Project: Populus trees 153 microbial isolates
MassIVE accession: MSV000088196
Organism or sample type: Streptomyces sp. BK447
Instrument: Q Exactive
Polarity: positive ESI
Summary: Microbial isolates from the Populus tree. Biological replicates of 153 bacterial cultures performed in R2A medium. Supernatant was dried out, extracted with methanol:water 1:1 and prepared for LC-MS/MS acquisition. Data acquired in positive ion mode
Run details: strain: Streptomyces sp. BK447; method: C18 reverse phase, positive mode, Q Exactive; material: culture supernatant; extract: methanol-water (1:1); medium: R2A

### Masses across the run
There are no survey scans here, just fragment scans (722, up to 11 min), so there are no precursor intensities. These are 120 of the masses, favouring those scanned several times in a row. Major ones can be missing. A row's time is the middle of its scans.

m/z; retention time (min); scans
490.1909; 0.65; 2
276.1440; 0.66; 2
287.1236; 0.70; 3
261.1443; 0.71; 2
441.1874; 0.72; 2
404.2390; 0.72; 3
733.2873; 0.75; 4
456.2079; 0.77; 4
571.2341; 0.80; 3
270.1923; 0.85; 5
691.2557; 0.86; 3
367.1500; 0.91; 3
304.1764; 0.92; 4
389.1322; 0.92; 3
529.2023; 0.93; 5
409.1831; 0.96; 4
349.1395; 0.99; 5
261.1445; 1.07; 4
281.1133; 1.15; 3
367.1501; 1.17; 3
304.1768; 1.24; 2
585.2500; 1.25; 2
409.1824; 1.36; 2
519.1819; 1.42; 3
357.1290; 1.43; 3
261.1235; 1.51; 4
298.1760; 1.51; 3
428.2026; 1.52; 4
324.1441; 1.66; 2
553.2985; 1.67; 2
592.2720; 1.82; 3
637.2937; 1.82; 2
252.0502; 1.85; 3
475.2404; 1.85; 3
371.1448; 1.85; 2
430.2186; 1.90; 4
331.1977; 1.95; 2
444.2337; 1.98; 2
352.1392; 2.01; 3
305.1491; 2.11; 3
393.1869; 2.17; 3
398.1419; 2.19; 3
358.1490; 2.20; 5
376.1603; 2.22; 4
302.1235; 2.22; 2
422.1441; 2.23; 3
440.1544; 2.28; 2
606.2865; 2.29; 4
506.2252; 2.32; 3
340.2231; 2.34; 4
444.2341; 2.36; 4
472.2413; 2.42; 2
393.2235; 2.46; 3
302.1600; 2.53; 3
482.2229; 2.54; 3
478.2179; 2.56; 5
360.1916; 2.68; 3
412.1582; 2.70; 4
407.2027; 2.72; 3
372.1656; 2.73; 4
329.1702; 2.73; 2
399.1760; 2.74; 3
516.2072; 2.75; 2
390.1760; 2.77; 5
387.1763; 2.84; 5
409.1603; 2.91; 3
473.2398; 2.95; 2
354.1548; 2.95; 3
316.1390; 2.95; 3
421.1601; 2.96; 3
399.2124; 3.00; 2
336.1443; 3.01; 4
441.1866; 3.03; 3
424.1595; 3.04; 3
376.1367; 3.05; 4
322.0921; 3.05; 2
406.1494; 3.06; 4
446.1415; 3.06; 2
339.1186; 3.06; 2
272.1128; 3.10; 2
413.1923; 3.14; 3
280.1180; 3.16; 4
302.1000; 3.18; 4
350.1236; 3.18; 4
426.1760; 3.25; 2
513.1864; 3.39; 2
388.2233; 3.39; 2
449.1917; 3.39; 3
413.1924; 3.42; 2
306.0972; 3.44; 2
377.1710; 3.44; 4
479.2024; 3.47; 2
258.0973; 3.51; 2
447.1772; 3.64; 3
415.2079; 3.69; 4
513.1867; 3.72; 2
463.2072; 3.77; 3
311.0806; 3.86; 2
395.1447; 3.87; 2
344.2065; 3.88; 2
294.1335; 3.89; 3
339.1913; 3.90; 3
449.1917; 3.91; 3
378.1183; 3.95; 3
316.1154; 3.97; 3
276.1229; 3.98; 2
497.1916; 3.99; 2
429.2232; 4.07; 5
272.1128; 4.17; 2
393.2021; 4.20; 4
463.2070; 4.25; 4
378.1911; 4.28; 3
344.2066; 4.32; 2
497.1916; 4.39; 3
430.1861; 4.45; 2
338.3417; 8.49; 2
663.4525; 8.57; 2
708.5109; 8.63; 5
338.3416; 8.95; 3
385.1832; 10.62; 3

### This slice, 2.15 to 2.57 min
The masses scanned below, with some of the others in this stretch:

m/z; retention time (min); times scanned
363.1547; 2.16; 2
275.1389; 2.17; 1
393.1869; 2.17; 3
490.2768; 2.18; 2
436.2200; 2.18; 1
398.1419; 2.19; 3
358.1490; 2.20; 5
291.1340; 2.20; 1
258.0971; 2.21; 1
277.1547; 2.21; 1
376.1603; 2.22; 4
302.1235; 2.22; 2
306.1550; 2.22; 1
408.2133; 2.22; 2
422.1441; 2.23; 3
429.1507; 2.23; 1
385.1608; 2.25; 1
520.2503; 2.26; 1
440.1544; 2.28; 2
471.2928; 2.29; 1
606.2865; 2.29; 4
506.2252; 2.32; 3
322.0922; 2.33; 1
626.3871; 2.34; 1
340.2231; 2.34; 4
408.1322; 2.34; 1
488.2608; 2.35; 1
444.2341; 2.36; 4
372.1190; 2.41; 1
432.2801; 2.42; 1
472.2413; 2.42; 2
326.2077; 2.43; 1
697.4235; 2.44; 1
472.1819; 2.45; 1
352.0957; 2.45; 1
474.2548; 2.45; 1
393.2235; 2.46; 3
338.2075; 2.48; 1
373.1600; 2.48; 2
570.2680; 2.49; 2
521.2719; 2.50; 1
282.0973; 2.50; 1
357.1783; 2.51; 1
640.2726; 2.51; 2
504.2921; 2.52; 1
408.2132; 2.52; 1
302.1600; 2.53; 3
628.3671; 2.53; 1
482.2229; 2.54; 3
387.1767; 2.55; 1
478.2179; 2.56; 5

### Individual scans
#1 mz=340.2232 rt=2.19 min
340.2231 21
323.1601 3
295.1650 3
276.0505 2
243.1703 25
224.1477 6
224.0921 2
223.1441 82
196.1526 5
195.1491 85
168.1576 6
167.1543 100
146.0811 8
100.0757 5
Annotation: Ion formula probably C17H30N3O4+.
Peak assignments: m/z 100.0757 C5H10NO+ | m/z 146.0811 C6H12NO3+ | m/z 167.1543 C10H19N2+ | m/z 195.1491 C11H19N2O+ | m/z 223.1441 C12H19N2O2+ | m/z 243.1703 C12H23N2O3+ (C5H7NO lost) | m/z 340.2231 C17H30N3O4+ (precursor)

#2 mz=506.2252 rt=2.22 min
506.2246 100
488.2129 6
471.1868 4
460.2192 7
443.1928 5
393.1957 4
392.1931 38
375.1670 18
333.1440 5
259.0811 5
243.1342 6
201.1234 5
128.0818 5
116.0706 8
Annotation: C23H32N5O8+; most likely C23H31N5O8 as [M+H]+. No structure assigned. This scan alone may not settle the call.
Peak assignments: m/z 116.0706 C5H10NO2+ | m/z 128.0818 C5H10N3O+ | m/z 201.1234 C9H17N2O3+ | m/z 243.1342 C11H19N2O4+ | m/z 259.0811 C11H15O7+ | m/z 333.1440 C17H21N2O5+ | m/z 375.1670 C18H23N4O5+ | m/z 392.1931 C18H26N5O5+ | m/z 443.1928 C22H27N4O6+ (CH5NO2 lost) | m/z 460.2192 C22H30N5O6+ (CH2O2 lost) | m/z 471.1868 C23H27N4O7+ (H2O + NH3 lost) | m/z 488.2129 C23H30N5O7+ (H2O lost) | m/z 506.2246 C23H32N5O8+ (precursor)

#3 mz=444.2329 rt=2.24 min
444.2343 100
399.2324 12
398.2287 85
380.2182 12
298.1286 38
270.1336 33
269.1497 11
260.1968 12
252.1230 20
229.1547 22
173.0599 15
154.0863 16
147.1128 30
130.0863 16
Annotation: C20H34N3O8+; most likely C20H33N3O8 as [M+H]+. No structure assigned.
Peak assignments: m/z 130.0863 C6H12NO2+ | m/z 147.1128 C6H15N2O2+ | m/z 154.0863 C8H12NO2+ | m/z 173.0599 C11H9O2+ | m/z 229.1547 C11H21N2O3+ | m/z 252.1230 C13H18NO4+ | m/z 260.1968 C12H26N3O3+ | m/z 269.1497 C13H21N2O4+ | m/z 270.1336 C13H20NO5+ | m/z 298.1286 C14H20NO6+ | m/z 380.2182 C19H30N3O5+ (CH2O2 + H2O lost) | m/z 398.2287 C19H32N3O6+ (CH2O2 lost) | m/z 444.2343 C20H34N3O8+ (precursor)

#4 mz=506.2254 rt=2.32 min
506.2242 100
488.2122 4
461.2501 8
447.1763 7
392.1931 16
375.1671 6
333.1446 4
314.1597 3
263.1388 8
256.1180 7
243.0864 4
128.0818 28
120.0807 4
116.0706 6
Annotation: C23H32N5O8+; most likely C23H31N5O8 as [M+H]+. No structure assigned.
Peak assignments: m/z 116.0706 C5H10NO2+ | m/z 128.0818 C5H10N3O+ | m/z 243.0864 C11H15O6+ | m/z 256.1180 C12H18NO5+ | m/z 263.1388 C14H19N2O3+ | m/z 314.1597 C15H24NO6+ | m/z 333.1446 C17H21N2O5+ | m/z 375.1671 C18H23N4O5+ | m/z 392.1931 C18H26N5O5+ | m/z 447.1763 C22H27N2O8+ (CH5N3 lost) | m/z 506.2242 C23H32N5O8+ (precursor)

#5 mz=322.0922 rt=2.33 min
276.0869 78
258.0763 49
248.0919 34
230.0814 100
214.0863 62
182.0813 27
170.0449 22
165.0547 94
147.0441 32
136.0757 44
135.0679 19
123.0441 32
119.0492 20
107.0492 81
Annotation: Ion formula C15H16NO7+; adduct and structure open.
Peak assignments: m/z 107.0492 C7H7O+ | m/z 119.0492 C8H7O+ | m/z 123.0441 C7H7O2+ | m/z 135.0679 C8H9NO+• | m/z 136.0757 C8H10NO+ | m/z 147.0441 C9H7O2+ | m/z 165.0547 C9H9O3+ | m/z 170.0449 C7H8NO4+ | m/z 182.0813 C9H12NO3+ | m/z 214.0863 C13H12NO2+ | m/z 230.0814 C13H12NO3+ (C2H4O4 lost) | m/z 248.0919 C13H14NO4+ (C2H2O3 lost) | m/z 258.0763 C14H12NO4+ (CH2O2 + H2O lost) | m/z 276.0869 C14H14NO5+ (CH2O2 lost)

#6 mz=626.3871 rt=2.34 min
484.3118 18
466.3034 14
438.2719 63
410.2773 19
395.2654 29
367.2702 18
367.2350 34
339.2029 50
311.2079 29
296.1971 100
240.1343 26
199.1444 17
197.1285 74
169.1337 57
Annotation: C29H52N7O8+; most likely C29H51N7O8 as [M+H]+. No structure assigned.
Peak assignments: m/z 169.1337 C9H17N2O+ | m/z 197.1285 C10H17N2O2+ | m/z 199.1444 C10H19N2O2+ | m/z 240.1343 C11H18N3O3+ | m/z 296.1971 C15H26N3O3+ | m/z 367.2350 C18H31N4O4+ | m/z 410.2773 C20H36N5O4+ | m/z 438.2719 C21H36N5O5+ | m/z 466.3034 C23H40N5O5+ | m/z 484.3118 C23H42N5O6+

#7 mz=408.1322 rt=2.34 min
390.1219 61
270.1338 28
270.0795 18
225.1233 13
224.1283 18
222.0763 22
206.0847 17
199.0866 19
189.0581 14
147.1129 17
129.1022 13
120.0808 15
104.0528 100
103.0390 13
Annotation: Likely calcium adduct ion: CaC16H24N4O6+.

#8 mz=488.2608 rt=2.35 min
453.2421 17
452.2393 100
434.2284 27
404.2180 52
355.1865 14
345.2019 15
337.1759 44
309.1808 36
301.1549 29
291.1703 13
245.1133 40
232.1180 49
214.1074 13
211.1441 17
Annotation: C22H38N3O9+; most likely C22H37N3O9 as [M+H]+. No structure assigned.
Peak assignments: m/z 211.1441 C11H19N2O2+ | m/z 214.1074 C10H16NO4+ | m/z 232.1180 C10H18NO5+ | m/z 245.1133 C10H17N2O5+ | m/z 291.1703 C16H23N2O3+ | m/z 309.1808 C16H25N2O4+ | m/z 337.1759 C17H25N2O5+ | m/z 345.2019 C16H29N2O6+ | m/z 355.1865 C17H27N2O6+ | m/z 404.2180 C21H30N3O5+ | m/z 434.2284 C22H32N3O6+ (3 H2O lost) | m/z 452.2393 C22H34N3O7+ (2 H2O lost)

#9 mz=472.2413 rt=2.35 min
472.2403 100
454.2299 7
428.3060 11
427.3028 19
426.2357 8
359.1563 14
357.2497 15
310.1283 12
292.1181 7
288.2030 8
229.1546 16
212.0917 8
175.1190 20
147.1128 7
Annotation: Ion formula probably C20H34N5O8+. This scan alone may not settle the call.
Peak assignments: m/z 147.1128 C6H15N2O2+ | m/z 175.1190 C6H15N4O2+ | m/z 212.0917 C10H14NO4+ | m/z 229.1546 C11H21N2O3+ | m/z 288.2030 C12H26N5O3+ | m/z 292.1181 C15H18NO5+ | m/z 310.1283 C15H20NO6+ | m/z 357.2497 C17H33N4O4+ | m/z 359.1563 C14H23N4O7+ | m/z 426.2357 C19H32N5O6+ (CH2O2 lost) | m/z 454.2299 C20H32N5O7+ (H2O lost) | m/z 472.2403 C20H34N5O8+ (precursor)

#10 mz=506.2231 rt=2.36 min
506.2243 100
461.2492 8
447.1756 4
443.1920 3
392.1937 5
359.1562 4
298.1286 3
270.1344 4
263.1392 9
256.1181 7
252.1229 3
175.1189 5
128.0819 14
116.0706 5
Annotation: C23H32N5O8+; most likely C23H31N5O8 as [M+H]+. No structure assigned.
Peak assignments: m/z 116.0706 C5H10NO2+ | m/z 128.0819 C5H10N3O+ | m/z 175.1189 C6H15N4O2+ | m/z 252.1229 C13H18NO4+ | m/z 256.1181 C12H18NO5+ | m/z 263.1392 C14H19N2O3+ | m/z 298.1286 C14H20NO6+ | m/z 359.1562 C14H23N4O7+ | m/z 392.1937 C18H26N5O5+ | m/z 443.1920 C22H27N4O6+ (CH5NO2 lost) | m/z 447.1756 C22H27N2O8+ (CH5N3 lost) | m/z 506.2243 C23H32N5O8+ (precursor)

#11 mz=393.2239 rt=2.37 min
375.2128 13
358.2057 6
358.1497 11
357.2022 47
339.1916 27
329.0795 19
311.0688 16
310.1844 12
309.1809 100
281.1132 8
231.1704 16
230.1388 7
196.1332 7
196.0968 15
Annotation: Ion formula probably C17H33N2O8+.
Peak assignments: m/z 196.0968 C10H14NO3+ | m/z 196.1332 C11H18NO2+ | m/z 230.1388 C11H20NO4+ | m/z 231.1704 C11H23N2O3+ | m/z 309.1809 C16H25N2O4+ | m/z 339.1916 C17H27N2O5+ (3 H2O lost) | m/z 357.2022 C17H29N2O6+ (2 H2O lost) | m/z 375.2128 C17H31N2O7+ (H2O lost)

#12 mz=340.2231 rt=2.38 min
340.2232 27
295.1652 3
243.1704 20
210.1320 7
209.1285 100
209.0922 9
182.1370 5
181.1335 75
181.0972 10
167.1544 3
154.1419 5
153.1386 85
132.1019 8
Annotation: C17H30N3O4+; most likely C17H29N3O4 as [M+H]+. No structure assigned.
Peak assignments: m/z 132.1019 C6H14NO2+ | m/z 153.1386 C9H17N2+ | m/z 181.0972 C9H13N2O2+ | m/z 181.1335 C10H17N2O+ | m/z 209.0922 C10H13N2O3+ | m/z 209.1285 C11H17N2O2+ | m/z 243.1704 C12H23N2O3+ (C5H7NO lost) | m/z 340.2232 C17H30N3O4+ (precursor)

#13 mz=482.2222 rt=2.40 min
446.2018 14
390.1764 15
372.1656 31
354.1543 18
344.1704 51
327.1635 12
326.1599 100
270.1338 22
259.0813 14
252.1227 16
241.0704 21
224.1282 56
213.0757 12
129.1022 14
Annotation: Likely calcium adduct ion: CaC15H39N4O9Na+.

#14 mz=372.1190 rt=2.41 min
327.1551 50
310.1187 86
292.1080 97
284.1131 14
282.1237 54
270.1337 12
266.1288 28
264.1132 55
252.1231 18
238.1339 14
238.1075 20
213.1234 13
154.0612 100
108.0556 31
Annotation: C18H18N3O6+; most likely C18H17N3O6 as [M+H]+. No structure assigned.
Peak assignments: m/z 108.0556 C5H6N3+ | m/z 154.0612 C6H8N3O2+ | m/z 238.1339 C15H16N3+ | m/z 264.1132 C16H14N3O+ | m/z 266.1288 C16H16N3O+ | m/z 282.1237 C16H16N3O2+ (C2H2O4 lost) | m/z 292.1080 C17H14N3O2+ (CH4O4 lost) | m/z 310.1187 C17H16N3O3+ (CH2O3 lost)

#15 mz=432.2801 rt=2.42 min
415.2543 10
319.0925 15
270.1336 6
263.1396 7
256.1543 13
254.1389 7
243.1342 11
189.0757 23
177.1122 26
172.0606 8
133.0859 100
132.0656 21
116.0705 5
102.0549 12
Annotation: Ion formula C18H42NO10+; adduct and structure open.
Peak assignments: m/z 133.0859 C6H13O3+ | m/z 172.0606 C7H10NO4+ | m/z 177.1122 C8H17O4+ | m/z 189.0757 C8H13O5+ | m/z 415.2543 C18H39O10+ (NH3 lost)

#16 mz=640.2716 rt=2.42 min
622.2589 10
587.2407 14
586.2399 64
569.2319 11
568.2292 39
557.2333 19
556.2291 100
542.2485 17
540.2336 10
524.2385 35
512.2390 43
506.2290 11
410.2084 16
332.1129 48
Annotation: Precursor loses 3 H2O to 586.2399. No formula scored well. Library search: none.

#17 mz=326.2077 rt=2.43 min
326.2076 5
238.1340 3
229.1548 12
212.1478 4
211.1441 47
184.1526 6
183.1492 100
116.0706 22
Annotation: C16H28N3O4+; most likely C16H27N3O4 as [M+H]+. No structure assigned.
Chance of each structure for C16H27N3O4 [M+H]+: Pro-Ile-Pro, CCC(C)C(NC(=O)C1CCCN1)C(=O)N1CCCC1C(=O)O (47%) | Pro-Leu-Pro, CC(C)CC(NC(=O)C1CCCN1)C(=O)N1CCCC1C(=O)O (14%) | none of these (39%)
Peak assignments: m/z 116.0706 C5H10NO2+ | m/z 183.1492 C10H19N2O+ | m/z 211.1441 C11H19N2O2+ | m/z 229.1548 C11H21N2O3+ (C5H7NO lost) | m/z 326.2076 C16H28N3O4+ (precursor)

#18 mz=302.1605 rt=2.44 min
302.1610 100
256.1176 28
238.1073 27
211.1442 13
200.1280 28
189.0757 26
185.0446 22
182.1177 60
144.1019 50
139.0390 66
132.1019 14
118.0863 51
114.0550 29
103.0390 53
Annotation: Ion formula probably C14H24NO6+.
Peak assignments: m/z 103.0390 C4H7O3+ | m/z 114.0550 C5H8NO2+ | m/z 118.0863 C5H12NO2+ | m/z 132.1019 C6H14NO2+ | m/z 139.0390 C7H7O3+ | m/z 144.1019 C7H14NO2+ | m/z 182.1177 C10H16NO2+ | m/z 185.0446 C8H9O5+ | m/z 189.0757 C8H13O5+ | m/z 200.1280 C10H18NO3+ | m/z 238.1073 C12H16NO4+ | m/z 256.1176 C12H18NO5+ (C2H6O lost) | m/z 302.1610 C14H24NO6+ (precursor)

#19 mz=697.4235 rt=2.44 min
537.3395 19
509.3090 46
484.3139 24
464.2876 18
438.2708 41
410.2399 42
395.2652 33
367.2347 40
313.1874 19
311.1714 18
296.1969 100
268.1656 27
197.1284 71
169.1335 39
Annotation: Ion formula probably C32H57N8O9+.
Peak assignments: m/z 169.1335 C9H17N2O+ | m/z 197.1284 C10H17N2O2+ | m/z 268.1656 C13H22N3O3+ | m/z 296.1969 C15H26N3O3+ | m/z 484.3139 C23H42N5O6+ | m/z 509.3090 C24H41N6O6+ | m/z 537.3395 C26H45N6O6+

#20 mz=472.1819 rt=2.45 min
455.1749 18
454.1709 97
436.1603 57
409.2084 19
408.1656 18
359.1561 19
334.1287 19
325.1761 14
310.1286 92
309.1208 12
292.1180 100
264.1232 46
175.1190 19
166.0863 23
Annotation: Ion formula C21H30NO11+; adduct and structure open.
Peak assignments: m/z 166.0863 C9H12NO2+ | m/z 264.1232 C14H18NO4+ | m/z 292.1180 C15H18NO5+ | m/z 309.1208 C15H19NO6+• | m/z 310.1286 C15H20NO6+ | m/z 334.1287 C17H20NO6+ | m/z 408.1656 C20H26NO8+ (CH2O2 + H2O lost) | m/z 436.1603 C21H26NO9+ (2 H2O lost) | m/z 454.1709 C21H28NO10+ (H2O lost)

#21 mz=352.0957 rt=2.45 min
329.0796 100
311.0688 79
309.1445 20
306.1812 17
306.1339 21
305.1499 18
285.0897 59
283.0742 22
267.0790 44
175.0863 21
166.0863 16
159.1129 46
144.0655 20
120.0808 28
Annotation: Fragments with one fitting formula: 144.0655 C6H10NO3+. No formula scored well. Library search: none.

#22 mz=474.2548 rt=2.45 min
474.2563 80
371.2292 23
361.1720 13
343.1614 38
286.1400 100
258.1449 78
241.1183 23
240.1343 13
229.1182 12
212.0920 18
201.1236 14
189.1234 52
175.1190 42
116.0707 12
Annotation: C20H36N5O8+; most likely C20H35N5O8 as [M+H]+. No structure assigned.
Peak assignments: m/z 116.0707 C5H10NO2+ | m/z 175.1190 C6H15N4O2+ | m/z 189.1234 C8H17N2O3+ | m/z 201.1236 C9H17N2O3+ | m/z 212.0920 C10H14NO4+ | m/z 229.1182 C10H17N2O4+ | m/z 240.1343 C11H18N3O3+ | m/z 241.1183 C11H17N2O4+ | m/z 258.1449 C11H20N3O4+ | m/z 286.1400 C12H20N3O5+ | m/z 343.1614 C14H23N4O6+ | m/z 361.1720 C14H25N4O7+ | m/z 371.2292 C17H31N4O5+ | m/z 474.2563 C20H36N5O8+ (precursor)

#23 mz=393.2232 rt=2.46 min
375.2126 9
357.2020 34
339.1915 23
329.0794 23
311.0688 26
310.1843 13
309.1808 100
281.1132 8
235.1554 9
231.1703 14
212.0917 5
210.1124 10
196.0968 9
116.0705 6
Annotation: Ion formula probably C17H33N2O8+.
Peak assignments: m/z 116.0705 C5H10NO2+ | m/z 196.0968 C10H14NO3+ | m/z 210.1124 C11H16NO3+ | m/z 212.0917 C10H14NO4+ | m/z 231.1703 C11H23N2O3+ | m/z 309.1808 C16H25N2O4+ | m/z 339.1915 C17H27N2O5+ (3 H2O lost) | m/z 357.2020 C17H29N2O6+ (2 H2O lost) | m/z 375.2126 C17H31N2O7+ (H2O lost)

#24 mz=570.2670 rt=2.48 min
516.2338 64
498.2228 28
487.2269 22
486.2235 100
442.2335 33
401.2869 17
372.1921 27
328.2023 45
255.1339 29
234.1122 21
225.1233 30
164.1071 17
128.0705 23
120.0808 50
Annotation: Fragments with one fitting formula: 164.1071 C10H14NO+, 128.0705 C6H10NO2+. Ranked ion formulas (unconfirmed): C27H44N3O6S2+, score 0.28; C26H40N3O11+, score 0.10. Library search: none.

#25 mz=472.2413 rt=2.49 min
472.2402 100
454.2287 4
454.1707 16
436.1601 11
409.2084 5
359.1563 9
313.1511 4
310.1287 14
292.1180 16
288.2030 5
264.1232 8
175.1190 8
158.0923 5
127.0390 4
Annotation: Ion formula probably C20H34N5O8+. This scan alone may not settle the call.
Peak assignments: m/z 127.0390 C6H7O3+ | m/z 158.0923 C6H12N3O2+ | m/z 175.1190 C6H15N4O2+ | m/z 264.1232 C14H18NO4+ | m/z 288.2030 C12H26N5O3+ | m/z 292.1180 C15H18NO5+ | m/z 310.1287 C15H20NO6+ | m/z 313.1511 C13H21N4O5+ | m/z 359.1563 C14H23N4O7+ | m/z 409.2084 C19H29N4O6+ (CH5NO2 lost) | m/z 454.2287 C20H32N5O7+ (H2O lost) | m/z 472.2402 C20H34N5O8+ (precursor)

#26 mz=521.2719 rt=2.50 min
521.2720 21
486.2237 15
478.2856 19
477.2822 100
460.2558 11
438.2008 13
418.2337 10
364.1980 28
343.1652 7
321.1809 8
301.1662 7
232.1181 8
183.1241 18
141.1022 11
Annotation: Ion formula probably C24H37N6O7+.
Peak assignments: m/z 141.1022 C7H13N2O+ | m/z 183.1241 C8H15N4O+ | m/z 232.1181 C10H18NO5+ | m/z 301.1662 C16H21N4O2+ | m/z 321.1809 C17H25N2O4+ | m/z 343.1652 C19H23N2O4+ | m/z 364.1980 C17H26N5O4+ | m/z 418.2337 C22H32N3O5+ | m/z 438.2008 C22H26N6O4+• | m/z 460.2558 C23H34N5O5+ (CH3NO2 lost) | m/z 477.2822 C23H37N6O5+ (CO2 lost) | m/z 521.2720 C24H37N6O7+ (precursor)

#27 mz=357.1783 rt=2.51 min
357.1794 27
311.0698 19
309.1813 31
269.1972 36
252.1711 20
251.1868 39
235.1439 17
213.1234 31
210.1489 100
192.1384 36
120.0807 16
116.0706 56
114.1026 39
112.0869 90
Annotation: Fragments with one fitting formula: 116.0706 C5H10NO2+, 114.1026 C5H12N3+, 112.0869 C5H10N3+. No formula scored well. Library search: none.

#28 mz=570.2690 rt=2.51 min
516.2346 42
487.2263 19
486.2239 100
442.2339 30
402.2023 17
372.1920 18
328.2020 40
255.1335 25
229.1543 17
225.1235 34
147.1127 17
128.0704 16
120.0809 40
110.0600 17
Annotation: Fragments with one fitting formula: 147.1127 C6H15N2O2+, 128.0704 C6H10NO2+, 110.0600 C6H8NO+. No formula scored well. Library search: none.

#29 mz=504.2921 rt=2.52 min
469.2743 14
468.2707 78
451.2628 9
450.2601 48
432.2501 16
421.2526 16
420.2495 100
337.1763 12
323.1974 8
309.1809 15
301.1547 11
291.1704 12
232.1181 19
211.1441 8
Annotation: Precursor loses 2 H2O to 468.2707, 3 H2O to 450.2601. No formula scored well. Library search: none.

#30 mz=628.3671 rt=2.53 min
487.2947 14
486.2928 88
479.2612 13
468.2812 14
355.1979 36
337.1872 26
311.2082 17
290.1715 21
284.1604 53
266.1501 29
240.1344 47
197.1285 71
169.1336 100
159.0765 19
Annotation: Fragments with one fitting formula: 169.1336 C9H17N2O+, 159.0765 C6H11N2O3+. No formula scored well. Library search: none.

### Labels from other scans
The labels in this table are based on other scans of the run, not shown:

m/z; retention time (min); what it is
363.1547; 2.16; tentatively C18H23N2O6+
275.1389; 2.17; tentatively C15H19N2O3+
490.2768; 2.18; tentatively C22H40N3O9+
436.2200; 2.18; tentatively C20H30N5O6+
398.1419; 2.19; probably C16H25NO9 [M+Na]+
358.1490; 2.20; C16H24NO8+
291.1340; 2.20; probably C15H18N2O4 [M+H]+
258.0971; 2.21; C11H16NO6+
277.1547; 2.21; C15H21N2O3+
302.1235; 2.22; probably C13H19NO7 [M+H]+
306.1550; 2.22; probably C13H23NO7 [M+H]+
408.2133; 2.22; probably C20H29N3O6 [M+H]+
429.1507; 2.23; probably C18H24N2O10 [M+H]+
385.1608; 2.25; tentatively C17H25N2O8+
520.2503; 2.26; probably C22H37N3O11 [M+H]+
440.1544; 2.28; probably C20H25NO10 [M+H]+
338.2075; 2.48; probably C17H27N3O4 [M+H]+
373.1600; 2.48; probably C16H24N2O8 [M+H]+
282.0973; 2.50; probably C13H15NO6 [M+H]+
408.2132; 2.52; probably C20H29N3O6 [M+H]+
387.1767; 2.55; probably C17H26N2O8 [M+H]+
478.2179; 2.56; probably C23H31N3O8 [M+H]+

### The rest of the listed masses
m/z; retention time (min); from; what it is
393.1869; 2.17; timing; probably [M+NH4]+ of the molecule that gives 398.1419 (C16H25NO9)
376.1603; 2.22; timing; probably [M+H]+ of the molecule that gives 398.1419 (C16H25NO9)
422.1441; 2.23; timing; probably [M+H-H2O]+ of the molecule that gives 440.1544 (C20H25NO10)
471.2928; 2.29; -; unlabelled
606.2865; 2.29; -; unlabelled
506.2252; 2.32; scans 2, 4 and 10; probably C23H31N5O8 [M+H]+
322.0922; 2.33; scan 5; C15H16NO7+
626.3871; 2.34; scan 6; probably C29H51N7O8 [M+H]+
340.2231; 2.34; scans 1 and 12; probably C17H29N3O4 [M+H]+
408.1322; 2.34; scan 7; probably a calcium adduct ion
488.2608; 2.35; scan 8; probably C22H37N3O9 [M+H]+
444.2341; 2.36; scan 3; probably C20H33N3O8 [M+H]+
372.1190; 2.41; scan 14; probably C18H17N3O6 [M+H]+
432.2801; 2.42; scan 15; C18H42NO10+
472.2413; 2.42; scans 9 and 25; tentatively C20H34N5O8+
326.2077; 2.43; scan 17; probably C16H27N3O4 [M+H]+
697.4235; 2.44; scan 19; tentatively C32H57N8O9+
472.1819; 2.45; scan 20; C21H30NO11+
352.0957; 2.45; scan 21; unlabelled
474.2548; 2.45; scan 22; probably C20H35N5O8 [M+H]+
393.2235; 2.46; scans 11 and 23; tentatively C17H33N2O8+
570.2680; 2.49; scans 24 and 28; unlabelled
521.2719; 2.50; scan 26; tentatively C24H37N6O7+
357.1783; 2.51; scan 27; unlabelled
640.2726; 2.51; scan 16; unlabelled
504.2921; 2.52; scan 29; unlabelled
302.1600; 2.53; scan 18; tentatively C14H24NO6+
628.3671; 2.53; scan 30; unlabelled
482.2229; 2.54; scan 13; probably a calcium adduct ion

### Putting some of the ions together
- At 2.19 min, 3 masses probably come from one molecule, C16H25NO9: 398.1419 [M+Na]+, 376.1603 [M+H]+ and 393.1869 [M+NH4]+.
- At 2.28 min, 2 masses probably come from one molecule, C20H25NO10: 440.1544 [M+H]+ and 422.1441 [M+H-H2O]+.